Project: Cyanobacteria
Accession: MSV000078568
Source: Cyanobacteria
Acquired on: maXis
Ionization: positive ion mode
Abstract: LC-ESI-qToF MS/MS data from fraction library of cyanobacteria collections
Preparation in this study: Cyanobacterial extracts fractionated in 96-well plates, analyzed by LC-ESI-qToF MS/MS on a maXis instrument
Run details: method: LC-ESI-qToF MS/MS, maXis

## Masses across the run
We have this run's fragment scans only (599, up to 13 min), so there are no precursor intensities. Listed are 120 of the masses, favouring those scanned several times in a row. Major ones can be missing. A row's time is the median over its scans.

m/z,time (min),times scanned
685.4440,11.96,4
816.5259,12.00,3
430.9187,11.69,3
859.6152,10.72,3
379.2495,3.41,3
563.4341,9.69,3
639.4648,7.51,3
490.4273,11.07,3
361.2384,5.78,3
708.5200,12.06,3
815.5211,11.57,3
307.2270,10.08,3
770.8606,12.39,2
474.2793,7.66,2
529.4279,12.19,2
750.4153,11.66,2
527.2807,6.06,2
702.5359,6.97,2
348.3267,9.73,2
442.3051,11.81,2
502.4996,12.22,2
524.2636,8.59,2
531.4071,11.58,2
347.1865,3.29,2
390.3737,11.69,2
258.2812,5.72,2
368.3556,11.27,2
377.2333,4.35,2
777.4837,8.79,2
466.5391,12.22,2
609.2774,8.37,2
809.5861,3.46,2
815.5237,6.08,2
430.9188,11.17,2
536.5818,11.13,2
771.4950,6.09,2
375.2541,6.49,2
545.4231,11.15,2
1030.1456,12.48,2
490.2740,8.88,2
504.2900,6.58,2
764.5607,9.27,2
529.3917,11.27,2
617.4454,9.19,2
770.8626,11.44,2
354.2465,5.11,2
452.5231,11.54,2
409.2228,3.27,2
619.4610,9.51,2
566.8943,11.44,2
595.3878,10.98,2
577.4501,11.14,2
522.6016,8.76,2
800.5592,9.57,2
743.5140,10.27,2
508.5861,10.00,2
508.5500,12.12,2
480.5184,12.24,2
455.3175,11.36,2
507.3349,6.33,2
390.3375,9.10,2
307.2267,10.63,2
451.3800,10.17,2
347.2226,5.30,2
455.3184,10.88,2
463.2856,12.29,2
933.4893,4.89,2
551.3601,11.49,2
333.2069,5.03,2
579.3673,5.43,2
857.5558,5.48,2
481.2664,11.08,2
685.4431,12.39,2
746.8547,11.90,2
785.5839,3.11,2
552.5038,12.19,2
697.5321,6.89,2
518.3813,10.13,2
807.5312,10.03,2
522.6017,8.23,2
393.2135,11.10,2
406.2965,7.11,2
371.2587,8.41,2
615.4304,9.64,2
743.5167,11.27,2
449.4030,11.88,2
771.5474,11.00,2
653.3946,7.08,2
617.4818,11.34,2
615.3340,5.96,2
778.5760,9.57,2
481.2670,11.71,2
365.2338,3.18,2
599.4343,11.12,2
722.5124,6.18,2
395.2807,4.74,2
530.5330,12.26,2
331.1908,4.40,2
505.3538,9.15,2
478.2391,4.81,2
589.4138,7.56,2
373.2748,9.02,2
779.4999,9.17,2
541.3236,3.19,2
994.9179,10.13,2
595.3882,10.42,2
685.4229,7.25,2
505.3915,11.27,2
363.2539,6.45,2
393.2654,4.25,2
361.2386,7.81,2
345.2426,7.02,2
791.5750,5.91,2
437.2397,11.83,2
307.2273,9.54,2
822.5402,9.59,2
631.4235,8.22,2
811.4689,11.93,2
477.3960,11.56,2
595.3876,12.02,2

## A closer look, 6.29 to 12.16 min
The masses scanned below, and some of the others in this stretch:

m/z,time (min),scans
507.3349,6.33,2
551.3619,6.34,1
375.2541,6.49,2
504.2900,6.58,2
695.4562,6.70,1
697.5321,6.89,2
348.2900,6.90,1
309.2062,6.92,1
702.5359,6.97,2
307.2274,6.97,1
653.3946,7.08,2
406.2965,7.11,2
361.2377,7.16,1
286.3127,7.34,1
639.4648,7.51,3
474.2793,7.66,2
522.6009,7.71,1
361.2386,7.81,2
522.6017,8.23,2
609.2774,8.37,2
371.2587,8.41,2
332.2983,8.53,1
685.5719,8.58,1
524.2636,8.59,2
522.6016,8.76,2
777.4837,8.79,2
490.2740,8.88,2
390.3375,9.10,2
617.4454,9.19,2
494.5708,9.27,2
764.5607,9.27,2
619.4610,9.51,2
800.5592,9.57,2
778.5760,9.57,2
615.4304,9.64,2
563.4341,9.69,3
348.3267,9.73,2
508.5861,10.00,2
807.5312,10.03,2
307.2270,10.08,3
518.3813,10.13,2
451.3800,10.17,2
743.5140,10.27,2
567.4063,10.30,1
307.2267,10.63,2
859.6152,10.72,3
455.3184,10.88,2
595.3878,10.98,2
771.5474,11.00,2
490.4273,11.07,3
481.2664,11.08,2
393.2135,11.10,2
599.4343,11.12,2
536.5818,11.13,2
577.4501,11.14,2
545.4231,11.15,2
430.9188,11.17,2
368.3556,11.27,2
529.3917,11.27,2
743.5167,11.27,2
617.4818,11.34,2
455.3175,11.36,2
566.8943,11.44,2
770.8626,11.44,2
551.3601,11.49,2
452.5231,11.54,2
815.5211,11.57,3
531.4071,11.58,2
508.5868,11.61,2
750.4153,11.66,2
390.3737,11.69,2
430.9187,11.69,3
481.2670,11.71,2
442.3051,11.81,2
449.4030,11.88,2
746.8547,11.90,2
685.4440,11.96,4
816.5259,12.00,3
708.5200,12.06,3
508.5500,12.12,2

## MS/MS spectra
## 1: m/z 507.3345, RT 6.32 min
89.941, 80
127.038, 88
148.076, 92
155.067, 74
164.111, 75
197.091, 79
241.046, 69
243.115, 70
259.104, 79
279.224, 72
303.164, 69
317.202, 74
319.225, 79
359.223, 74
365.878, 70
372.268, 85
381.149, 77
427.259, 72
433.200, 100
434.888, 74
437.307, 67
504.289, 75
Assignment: Ion formula probably C29H47O7+. A better scan would help confirm this.

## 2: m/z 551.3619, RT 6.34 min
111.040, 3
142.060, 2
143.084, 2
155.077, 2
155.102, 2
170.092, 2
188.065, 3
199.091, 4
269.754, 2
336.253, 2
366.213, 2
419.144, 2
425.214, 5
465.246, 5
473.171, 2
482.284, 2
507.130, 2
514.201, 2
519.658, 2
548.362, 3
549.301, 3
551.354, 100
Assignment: Ion formula probably C29H52NaO8+. Another ion of the same compound would help confirm this.

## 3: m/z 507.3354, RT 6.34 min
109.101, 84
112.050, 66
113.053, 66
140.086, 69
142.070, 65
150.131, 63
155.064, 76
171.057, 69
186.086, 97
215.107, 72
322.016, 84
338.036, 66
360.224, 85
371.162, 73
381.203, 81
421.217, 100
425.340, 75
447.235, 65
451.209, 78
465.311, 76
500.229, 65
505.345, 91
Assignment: Ion formula probably C29H47O7+. A better scan would help confirm this.

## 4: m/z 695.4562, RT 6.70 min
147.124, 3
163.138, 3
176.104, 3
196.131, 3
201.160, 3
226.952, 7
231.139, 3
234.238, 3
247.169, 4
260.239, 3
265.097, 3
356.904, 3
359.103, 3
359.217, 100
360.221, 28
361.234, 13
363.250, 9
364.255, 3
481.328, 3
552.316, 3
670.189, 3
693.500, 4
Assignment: Ion formula probably C40H64NaO8+. (p = 0.81)

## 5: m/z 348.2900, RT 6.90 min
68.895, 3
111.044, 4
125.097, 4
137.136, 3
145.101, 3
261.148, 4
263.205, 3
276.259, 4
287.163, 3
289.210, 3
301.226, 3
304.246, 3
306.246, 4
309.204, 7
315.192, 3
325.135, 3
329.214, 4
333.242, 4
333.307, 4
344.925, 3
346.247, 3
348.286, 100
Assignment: Ion formula probably C22H38NO2+. A better scan would help confirm this.

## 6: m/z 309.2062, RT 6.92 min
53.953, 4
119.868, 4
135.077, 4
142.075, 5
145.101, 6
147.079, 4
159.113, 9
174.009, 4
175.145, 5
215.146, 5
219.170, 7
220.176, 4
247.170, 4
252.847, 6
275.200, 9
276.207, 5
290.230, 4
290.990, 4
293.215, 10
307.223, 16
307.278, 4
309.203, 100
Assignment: Ion formula probably C16H30NaO4+. A better scan would help confirm this.

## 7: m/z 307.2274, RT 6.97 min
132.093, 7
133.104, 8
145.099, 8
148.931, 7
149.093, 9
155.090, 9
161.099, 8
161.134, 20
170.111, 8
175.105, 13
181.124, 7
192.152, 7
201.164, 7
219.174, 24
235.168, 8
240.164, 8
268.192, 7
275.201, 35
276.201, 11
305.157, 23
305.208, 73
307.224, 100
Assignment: Ion formula probably C19H31O3+.

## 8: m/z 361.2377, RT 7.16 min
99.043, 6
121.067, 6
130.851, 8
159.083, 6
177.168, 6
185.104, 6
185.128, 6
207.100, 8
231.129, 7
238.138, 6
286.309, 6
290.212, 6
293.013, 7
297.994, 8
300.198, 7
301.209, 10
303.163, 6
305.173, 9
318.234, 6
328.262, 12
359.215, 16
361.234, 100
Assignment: Ion formula probably C20H34NaO4+. A better scan would help confirm this.

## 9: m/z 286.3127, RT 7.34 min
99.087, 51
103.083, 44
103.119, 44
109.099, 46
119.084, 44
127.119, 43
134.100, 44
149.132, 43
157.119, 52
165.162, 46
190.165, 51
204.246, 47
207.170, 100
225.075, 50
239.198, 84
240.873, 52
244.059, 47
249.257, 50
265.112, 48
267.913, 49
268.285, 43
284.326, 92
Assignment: Ion formula probably C18H40NO+. A better scan would help confirm this.

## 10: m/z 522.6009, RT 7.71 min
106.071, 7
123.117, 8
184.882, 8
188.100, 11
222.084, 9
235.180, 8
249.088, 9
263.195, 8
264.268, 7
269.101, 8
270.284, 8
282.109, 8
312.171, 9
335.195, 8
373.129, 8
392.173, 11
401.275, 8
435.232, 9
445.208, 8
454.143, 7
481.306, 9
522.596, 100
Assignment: Ion formula probably C36H76N+. A better scan would help confirm this.

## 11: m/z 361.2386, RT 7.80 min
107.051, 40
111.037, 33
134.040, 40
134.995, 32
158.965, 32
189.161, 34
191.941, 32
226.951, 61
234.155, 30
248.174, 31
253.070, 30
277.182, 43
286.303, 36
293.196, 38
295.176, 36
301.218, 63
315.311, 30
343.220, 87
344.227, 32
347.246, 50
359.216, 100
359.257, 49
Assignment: Ion formula probably C20H34NaO4+. A better scan would help confirm this.

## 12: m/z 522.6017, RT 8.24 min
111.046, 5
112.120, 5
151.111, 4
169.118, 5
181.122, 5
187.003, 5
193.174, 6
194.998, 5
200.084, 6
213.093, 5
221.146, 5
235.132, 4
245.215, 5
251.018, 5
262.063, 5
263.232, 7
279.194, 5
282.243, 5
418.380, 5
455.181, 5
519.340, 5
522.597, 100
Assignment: Ion formula probably C36H76N+. A better scan would help confirm this.

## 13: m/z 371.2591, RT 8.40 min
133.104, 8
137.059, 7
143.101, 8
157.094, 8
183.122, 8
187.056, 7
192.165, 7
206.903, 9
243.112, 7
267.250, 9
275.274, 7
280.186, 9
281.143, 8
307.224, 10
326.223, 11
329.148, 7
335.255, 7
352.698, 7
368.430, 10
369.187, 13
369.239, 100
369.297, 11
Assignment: Ion formula probably C22H36NaO3+. Another ion of the same compound would help confirm this.

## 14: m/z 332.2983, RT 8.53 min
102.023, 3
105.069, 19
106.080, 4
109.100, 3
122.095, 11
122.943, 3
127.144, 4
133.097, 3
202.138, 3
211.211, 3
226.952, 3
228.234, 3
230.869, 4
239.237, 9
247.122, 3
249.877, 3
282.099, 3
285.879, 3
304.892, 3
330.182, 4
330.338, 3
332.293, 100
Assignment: Ion formula probably C22H38NO+. A better scan would help confirm this.

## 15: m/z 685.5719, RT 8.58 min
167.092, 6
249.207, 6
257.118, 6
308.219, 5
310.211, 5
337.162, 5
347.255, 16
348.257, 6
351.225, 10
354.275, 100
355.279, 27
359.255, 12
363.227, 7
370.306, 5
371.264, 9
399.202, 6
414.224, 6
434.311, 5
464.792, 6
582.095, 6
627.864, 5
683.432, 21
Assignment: Ion formula probably C44H74N2NaO2+. Another ion of the same compound would help confirm this. (p = 0.53).
Peak assignments:
  m/z 371.264 C21H36N2NaO2+
  m/z 370.306 C23H41NNaO+
  m/z 363.227 C23H32NaO2+
  m/z 351.225 C22H32NaO2+
  m/z 310.211 C19H29NNaO+

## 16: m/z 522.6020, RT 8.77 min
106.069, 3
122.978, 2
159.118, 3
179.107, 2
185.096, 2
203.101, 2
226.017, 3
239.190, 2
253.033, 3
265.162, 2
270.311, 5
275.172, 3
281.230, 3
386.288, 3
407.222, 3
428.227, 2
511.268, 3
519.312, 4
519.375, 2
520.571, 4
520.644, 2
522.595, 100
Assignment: Ion formula probably C36H76N+. A better scan would help confirm this.

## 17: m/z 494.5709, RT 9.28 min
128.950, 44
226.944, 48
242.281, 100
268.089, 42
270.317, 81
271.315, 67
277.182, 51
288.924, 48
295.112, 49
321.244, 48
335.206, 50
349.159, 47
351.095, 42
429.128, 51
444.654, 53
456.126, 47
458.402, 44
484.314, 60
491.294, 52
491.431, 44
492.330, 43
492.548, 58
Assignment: Ion formula probably C34H72N+. A better scan would help confirm this.

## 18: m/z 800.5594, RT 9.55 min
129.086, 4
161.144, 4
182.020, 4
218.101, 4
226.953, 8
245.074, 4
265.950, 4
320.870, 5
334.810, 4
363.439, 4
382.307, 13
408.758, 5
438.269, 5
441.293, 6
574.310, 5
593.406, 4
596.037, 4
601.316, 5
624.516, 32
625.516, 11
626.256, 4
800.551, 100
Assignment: Ion formula probably C43H78NO12+. Another ion of the same compound would help confirm this. (p = 0.57).
Peak assignments:
  m/z 800.551 precursor
  m/z 625.516 C41H69O4+
  m/z 624.516 C37H70NO6+ loss of C6H8O6
  m/z 601.316 C30H49O12+ loss of C13H29N
  m/z 593.406 C34H57O8+
  m/z 438.269 C20H40NO9+
  m/z 218.101 C9H16NO5+

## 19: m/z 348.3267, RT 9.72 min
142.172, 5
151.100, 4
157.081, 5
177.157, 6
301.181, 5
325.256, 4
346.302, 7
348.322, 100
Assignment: The ion is C21H43NNaO+. Another ion of the same compound would help confirm this.

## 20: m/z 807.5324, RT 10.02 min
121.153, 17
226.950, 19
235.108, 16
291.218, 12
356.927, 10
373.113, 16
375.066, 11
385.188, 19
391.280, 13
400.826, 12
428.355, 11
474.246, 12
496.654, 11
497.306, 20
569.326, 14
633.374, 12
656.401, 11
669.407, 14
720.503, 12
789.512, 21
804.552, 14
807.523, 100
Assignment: Ion formula probably C44H81KO8P+. Another ion of the same compound would help confirm this.

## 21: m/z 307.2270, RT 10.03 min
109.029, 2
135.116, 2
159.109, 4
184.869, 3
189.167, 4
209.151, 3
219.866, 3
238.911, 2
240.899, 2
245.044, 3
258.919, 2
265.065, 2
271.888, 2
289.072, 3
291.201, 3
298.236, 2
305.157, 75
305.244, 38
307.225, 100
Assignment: Ion formula probably C19H31O3+. A better scan would help confirm this.

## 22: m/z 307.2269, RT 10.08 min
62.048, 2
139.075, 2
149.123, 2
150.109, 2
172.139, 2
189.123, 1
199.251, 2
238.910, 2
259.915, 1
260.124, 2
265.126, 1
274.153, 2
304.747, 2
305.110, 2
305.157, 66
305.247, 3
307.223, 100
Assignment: Ion formula probably C19H31O3+. A better scan would help confirm this.

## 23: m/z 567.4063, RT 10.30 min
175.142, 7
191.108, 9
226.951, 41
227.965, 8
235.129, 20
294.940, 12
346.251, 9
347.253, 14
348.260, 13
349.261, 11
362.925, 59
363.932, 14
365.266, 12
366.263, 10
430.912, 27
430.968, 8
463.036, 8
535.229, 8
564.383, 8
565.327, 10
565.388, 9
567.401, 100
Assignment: Ion formula probably C36H55O5+. This spectrum alone may not be enough to confirm it. Much of the strong signal is not assigned to this ion.

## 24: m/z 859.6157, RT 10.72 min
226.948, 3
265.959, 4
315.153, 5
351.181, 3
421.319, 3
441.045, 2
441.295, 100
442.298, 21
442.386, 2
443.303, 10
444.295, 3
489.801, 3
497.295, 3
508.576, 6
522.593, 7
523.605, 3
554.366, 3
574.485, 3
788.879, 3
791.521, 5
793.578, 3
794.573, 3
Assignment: The ion is C52H84NaO8+. A better scan would help confirm this. (p = 0.90).
Peak assignments:
  m/z 315.153 C17H24NaO4+

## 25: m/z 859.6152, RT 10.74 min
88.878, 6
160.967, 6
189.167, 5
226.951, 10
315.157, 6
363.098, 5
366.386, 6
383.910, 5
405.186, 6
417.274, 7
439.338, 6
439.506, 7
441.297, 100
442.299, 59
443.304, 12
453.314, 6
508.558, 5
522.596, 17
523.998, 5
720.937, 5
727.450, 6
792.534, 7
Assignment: The ion is C52H84NaO8+. A better scan would help confirm this. (p = 0.91)

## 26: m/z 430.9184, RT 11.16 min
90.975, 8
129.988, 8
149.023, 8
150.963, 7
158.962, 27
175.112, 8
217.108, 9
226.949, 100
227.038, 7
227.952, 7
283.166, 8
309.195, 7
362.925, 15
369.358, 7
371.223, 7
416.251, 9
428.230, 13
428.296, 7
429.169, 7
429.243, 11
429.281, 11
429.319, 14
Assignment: Reads as inorganic or metal-containing ion. A better scan would help confirm this. (p = 0.60)

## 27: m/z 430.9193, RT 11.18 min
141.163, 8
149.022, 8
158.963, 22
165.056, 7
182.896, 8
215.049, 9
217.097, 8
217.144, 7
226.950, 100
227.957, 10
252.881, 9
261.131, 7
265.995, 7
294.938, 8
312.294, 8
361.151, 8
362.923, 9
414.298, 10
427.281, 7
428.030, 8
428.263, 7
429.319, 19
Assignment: Reads as inorganic or metal-containing ion. A better scan would help confirm this. (p = 0.70)

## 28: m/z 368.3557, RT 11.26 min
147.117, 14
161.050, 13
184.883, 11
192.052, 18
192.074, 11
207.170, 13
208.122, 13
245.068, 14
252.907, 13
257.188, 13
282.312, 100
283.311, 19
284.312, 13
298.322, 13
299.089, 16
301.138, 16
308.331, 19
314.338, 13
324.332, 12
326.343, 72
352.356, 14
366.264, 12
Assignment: Ion formula probably C23H46NO2+. A better scan would help confirm this.

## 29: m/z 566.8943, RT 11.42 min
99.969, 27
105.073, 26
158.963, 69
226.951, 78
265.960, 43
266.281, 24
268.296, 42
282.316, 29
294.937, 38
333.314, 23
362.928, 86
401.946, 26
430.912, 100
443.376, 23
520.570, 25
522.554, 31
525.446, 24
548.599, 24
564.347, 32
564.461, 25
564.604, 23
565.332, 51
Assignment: Reads as inorganic or metal-containing ion. A better scan would help confirm this. (p = 0.55)

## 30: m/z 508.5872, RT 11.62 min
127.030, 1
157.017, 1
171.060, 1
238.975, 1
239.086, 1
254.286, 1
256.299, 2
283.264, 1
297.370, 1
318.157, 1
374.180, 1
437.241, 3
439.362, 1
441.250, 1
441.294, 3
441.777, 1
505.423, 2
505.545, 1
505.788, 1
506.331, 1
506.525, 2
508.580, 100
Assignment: Ion formula probably C35H74N+. A better scan would help confirm this.

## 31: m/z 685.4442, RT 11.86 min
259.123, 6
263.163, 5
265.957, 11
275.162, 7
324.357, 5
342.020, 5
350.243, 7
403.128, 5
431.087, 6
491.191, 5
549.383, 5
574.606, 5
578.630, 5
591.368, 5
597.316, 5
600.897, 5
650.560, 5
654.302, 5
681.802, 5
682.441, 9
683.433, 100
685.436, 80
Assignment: Ion formula probably C42H63NaO4P+. Another ion of the same compound would help confirm this.

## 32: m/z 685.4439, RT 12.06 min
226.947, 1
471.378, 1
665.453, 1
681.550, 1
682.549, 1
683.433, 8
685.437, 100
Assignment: Ion formula probably C42H63NaO4P+. Another ion of the same compound would help confirm this.

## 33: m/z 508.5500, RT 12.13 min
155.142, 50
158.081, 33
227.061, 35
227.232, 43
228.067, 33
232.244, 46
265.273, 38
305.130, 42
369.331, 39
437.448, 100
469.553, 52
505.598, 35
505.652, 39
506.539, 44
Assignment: Ion formula probably C34H70NO+. A better scan would help confirm this.

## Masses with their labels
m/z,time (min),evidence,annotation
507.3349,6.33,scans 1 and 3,tentatively C29H47O7+
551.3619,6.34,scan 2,tentatively C29H52NaO8+
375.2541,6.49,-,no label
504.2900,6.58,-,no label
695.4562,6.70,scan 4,tentatively C40H64NaO8+
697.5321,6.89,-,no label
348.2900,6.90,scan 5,tentatively C22H38NO2+
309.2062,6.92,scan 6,tentatively C16H30NaO4+
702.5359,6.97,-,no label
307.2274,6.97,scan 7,tentatively C19H31O3+
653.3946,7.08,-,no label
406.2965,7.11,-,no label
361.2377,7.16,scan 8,tentatively C20H34NaO4+
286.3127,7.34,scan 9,tentatively C18H40NO+
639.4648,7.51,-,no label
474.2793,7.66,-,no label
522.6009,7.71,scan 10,tentatively C36H76N+
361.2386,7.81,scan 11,tentatively C20H34NaO4+
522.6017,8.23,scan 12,tentatively C36H76N+
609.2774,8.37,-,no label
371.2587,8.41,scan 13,tentatively C22H36NaO3+
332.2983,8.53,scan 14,tentatively C22H38NO+
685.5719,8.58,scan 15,tentatively C44H74N2NaO2+
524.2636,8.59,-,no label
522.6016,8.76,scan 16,tentatively C36H76N+
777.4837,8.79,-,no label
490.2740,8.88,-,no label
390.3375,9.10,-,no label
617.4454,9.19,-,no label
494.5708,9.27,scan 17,tentatively C34H72N+
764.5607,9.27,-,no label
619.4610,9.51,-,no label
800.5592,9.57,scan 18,tentatively C43H78NO12+
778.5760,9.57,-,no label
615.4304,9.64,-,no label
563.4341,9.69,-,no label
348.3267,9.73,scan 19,probably C21H43NNaO+
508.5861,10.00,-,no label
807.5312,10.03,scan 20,tentatively C44H81KO8P+
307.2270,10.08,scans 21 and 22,tentatively C19H31O3+
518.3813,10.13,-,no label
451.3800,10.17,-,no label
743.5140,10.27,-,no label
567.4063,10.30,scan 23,tentatively C36H55O5+ (the spectrum may be mixed)
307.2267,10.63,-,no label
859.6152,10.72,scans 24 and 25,probably C52H84NaO8+
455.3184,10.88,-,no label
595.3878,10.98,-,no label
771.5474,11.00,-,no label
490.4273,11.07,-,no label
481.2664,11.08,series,"probably an ethoxylated polymer, one of a series with steps of C2H4O"
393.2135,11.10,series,"probably an ethoxylated polymer, one of a series with steps of C2H4O"
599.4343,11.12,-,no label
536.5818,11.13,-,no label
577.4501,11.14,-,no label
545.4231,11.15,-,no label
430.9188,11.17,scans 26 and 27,probably an inorganic or metal-containing ion
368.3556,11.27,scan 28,tentatively C23H46NO2+
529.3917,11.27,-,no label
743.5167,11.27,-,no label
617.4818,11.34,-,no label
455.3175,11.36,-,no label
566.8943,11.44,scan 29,probably an inorganic or metal-containing ion
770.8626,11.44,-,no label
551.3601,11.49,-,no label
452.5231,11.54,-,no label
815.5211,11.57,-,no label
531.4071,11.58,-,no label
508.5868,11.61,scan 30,tentatively C35H74N+
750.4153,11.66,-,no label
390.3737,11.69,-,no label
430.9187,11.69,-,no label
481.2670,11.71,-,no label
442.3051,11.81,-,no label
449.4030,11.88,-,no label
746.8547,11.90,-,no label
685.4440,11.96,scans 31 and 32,tentatively C42H63NaO4P+
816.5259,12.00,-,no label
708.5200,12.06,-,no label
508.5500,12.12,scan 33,tentatively C34H70NO+